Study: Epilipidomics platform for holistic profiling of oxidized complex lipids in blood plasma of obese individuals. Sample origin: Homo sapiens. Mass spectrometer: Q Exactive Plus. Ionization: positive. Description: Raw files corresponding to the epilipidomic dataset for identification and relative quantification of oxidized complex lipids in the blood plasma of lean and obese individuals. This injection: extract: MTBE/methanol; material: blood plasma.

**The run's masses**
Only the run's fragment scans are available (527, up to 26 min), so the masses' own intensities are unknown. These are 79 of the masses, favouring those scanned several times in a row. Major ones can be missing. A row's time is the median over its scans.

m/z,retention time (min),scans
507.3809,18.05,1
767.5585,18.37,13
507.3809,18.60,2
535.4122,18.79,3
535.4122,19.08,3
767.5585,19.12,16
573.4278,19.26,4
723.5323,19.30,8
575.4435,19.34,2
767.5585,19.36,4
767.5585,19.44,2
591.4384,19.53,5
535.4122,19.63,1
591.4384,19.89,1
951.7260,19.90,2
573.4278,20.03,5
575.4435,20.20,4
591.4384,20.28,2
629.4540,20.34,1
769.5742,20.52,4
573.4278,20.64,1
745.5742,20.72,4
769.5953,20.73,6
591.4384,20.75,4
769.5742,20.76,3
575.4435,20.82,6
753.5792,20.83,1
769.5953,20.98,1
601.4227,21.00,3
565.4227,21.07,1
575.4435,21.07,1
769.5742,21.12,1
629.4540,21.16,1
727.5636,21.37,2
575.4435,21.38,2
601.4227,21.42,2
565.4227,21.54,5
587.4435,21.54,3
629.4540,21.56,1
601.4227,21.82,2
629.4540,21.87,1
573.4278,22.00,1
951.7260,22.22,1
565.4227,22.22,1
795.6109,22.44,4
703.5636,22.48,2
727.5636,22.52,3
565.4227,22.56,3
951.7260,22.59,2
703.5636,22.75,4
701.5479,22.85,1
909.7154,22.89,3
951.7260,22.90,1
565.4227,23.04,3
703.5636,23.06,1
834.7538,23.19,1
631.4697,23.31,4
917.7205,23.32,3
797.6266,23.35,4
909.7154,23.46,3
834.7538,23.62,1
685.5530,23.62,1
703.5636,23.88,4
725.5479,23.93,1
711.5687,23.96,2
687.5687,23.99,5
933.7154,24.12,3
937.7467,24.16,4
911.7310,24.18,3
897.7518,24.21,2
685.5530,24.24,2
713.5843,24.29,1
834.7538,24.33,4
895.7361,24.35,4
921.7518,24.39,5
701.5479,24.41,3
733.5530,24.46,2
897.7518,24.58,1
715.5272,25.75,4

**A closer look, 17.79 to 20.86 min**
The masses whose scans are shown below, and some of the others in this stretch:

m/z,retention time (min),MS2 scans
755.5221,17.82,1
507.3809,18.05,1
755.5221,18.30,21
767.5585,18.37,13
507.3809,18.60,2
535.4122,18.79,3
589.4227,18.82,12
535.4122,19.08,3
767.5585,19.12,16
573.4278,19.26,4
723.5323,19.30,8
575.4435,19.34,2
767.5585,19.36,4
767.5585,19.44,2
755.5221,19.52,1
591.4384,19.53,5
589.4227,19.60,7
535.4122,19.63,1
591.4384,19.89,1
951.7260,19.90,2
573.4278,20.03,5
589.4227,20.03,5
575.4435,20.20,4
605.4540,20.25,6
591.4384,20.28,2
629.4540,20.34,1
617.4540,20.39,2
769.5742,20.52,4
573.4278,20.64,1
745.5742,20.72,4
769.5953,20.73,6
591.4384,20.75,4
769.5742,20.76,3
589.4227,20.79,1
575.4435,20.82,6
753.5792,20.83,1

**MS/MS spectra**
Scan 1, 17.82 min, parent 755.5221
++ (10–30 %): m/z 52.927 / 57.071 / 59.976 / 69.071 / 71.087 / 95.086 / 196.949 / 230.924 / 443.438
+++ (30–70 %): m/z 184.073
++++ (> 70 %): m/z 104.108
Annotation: By mass alone: 104.108 C5H14NO+, 95.086 C7H11+.

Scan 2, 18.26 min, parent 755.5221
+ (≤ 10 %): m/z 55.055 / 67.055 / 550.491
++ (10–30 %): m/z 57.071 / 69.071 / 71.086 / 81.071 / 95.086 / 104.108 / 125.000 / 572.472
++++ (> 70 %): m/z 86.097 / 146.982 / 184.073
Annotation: By mass alone: 104.108 C5H14NO+, 95.086 C7H11+, 86.097 C5H12N+, 81.071 C6H9+, 71.086 C5H11+.

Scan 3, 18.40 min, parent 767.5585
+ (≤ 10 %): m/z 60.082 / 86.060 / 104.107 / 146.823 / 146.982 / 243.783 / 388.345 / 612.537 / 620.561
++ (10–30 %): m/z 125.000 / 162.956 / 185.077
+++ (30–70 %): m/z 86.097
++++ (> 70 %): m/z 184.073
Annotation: By mass alone: 104.107 C5H14NO+, 86.097 C5H12N+.

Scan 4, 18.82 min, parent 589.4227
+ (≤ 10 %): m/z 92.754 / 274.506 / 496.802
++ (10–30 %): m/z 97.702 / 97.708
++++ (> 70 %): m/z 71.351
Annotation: Tentative composition C32H62O7P+. A better scan would help confirm this. Some main peaks are unassigned, so the spectrum may be mixed.

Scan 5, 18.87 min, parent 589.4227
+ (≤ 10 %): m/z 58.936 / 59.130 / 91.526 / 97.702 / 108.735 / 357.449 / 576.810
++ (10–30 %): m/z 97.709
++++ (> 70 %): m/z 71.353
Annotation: Tentative composition C32H62O7P+. A better scan would help confirm this. Some main peaks are unassigned, so the spectrum may be mixed.

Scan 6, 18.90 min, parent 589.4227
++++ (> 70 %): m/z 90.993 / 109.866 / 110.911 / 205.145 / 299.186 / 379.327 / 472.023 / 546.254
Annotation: Tentative composition C32H62O7P+. A better scan would help confirm this.

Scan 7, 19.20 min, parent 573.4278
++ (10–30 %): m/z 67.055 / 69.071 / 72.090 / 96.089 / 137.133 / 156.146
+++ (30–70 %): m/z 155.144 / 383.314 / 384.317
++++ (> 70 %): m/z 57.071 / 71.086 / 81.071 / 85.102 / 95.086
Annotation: By mass alone: 155.144 C10H19O+, 137.133 C10H17+, 95.086 C7H11+, 85.102 C6H13+, 81.071 C6H9+, 71.086 C5H11+, 69.071 C5H9+, 67.055 C5H7+.

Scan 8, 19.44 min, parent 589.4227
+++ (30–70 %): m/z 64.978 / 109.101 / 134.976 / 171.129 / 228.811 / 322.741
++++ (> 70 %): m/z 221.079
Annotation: Tentative composition C32H62O7P+. A better scan would help confirm this.

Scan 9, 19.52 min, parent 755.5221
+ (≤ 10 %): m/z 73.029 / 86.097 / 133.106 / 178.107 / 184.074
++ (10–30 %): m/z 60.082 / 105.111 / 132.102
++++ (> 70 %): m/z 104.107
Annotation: By mass alone: 104.107 C5H14NO+, 86.097 C5H12N+, 73.029 C3H5O2+.

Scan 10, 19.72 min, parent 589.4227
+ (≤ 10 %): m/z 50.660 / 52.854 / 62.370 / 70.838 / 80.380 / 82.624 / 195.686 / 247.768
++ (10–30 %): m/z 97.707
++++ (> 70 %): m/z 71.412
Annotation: Tentative composition C32H62O7P+. A better scan would help confirm this. Some main peaks are unassigned, so the spectrum may be mixed.

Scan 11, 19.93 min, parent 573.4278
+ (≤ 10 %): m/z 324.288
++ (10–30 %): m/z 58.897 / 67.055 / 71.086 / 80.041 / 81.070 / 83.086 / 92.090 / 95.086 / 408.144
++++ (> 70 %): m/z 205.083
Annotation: Tentative composition C37H58NaO3+. A better scan would help confirm this.

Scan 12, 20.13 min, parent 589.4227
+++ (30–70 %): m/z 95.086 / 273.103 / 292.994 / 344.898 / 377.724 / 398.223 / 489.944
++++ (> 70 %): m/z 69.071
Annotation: Tentative composition C32H62O7P+. A better scan would help confirm this.

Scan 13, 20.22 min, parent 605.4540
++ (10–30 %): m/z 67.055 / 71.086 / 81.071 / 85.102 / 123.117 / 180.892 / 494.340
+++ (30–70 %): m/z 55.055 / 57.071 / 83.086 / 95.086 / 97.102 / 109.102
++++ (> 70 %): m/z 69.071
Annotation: By mass alone: 109.102 C8H13+, 97.102 C7H13+, 95.086 C7H11+, 85.102 C6H13+, 83.086 C6H11+, 81.071 C6H9+, 71.086 C5H11+, 69.071 C5H9+, 67.055 C5H7+.

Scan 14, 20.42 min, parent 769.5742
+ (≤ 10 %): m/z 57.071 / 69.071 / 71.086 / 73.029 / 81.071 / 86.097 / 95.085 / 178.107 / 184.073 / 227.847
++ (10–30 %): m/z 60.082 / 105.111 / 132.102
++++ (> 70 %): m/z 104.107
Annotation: By mass alone: 104.107 C5H14NO+, 86.097 C5H12N+, 73.029 C3H5O2+.

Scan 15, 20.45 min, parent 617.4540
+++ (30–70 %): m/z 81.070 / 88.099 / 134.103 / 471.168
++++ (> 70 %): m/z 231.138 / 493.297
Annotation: Tentative composition C34H66O7P+. A better scan would help confirm this. Some main peaks are unassigned, so the spectrum may be mixed.

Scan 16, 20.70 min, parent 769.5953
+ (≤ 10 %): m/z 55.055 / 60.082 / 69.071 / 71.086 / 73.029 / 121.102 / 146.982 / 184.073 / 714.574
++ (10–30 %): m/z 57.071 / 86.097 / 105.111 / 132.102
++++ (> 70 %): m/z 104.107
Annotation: By mass alone: 121.102 C9H13+, 104.107 C5H14NO+, 86.097 C5H12N+, 73.029 C3H5O2+, 69.071 C5H9+.

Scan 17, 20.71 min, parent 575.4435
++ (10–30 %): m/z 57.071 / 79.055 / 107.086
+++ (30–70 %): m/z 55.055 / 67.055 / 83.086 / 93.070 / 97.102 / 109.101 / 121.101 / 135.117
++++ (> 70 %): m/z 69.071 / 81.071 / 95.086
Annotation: By mass alone: 121.101 C9H13+, 109.101 C8H13+, 107.086 C8H11+, 97.102 C7H13+, 95.086 C7H11+, 93.070 C7H9+, 83.086 C6H11+, 81.071 C6H9+, 79.055 C6H7+, 69.071 C5H9+. Ranked ion formulas (unconfirmed): C32H64O6P+ 0.37.

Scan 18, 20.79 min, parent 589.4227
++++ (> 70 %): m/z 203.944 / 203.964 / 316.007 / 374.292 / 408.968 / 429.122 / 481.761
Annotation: Tentative composition C32H62O7P+. A better scan would help confirm this.

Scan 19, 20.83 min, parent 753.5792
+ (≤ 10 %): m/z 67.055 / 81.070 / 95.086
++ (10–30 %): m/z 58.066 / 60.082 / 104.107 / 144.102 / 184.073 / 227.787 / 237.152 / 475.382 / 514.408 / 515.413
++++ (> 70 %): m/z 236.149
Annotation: By mass alone: 144.102 C7H14NO2+, 104.107 C5H14NO+, 95.086 C7H11+, 81.070 C6H9+, 67.055 C5H7+.

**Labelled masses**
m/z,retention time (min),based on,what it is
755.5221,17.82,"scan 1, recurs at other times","unknown (perhaps background, or a peak's tail)"
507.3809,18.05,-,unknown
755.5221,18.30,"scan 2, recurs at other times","unknown (perhaps background, or a peak's tail)"
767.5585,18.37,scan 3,unknown
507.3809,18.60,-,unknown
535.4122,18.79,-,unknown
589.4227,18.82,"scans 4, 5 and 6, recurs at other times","tentatively C32H62O7P+ (the spectrum may be mixed) (perhaps background, or a peak's tail)"
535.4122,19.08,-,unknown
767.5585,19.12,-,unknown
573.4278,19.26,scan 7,unknown
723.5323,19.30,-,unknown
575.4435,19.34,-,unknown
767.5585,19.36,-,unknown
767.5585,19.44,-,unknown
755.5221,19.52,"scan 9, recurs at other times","unknown (perhaps background, or a peak's tail)"
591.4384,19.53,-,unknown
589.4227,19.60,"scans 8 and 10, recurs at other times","tentatively C32H62O7P+ (perhaps background, or a peak's tail)"
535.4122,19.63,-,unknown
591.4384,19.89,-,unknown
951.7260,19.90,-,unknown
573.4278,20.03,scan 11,tentatively C37H58NaO3+
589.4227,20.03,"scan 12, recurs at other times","tentatively C32H62O7P+ (perhaps background, or a peak's tail)"
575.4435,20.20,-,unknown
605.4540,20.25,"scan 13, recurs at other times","unknown (perhaps background, or a peak's tail)"
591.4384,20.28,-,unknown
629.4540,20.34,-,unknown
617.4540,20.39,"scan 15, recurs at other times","tentatively C34H66O7P+ (the spectrum may be mixed) (perhaps background, or a peak's tail)"
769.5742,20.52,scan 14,unknown
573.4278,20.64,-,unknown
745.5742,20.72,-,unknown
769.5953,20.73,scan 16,unknown
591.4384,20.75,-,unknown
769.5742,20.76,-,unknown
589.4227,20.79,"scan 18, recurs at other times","tentatively C32H62O7P+ (perhaps background, or a peak's tail)"
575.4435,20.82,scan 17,unknown
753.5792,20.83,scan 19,unknown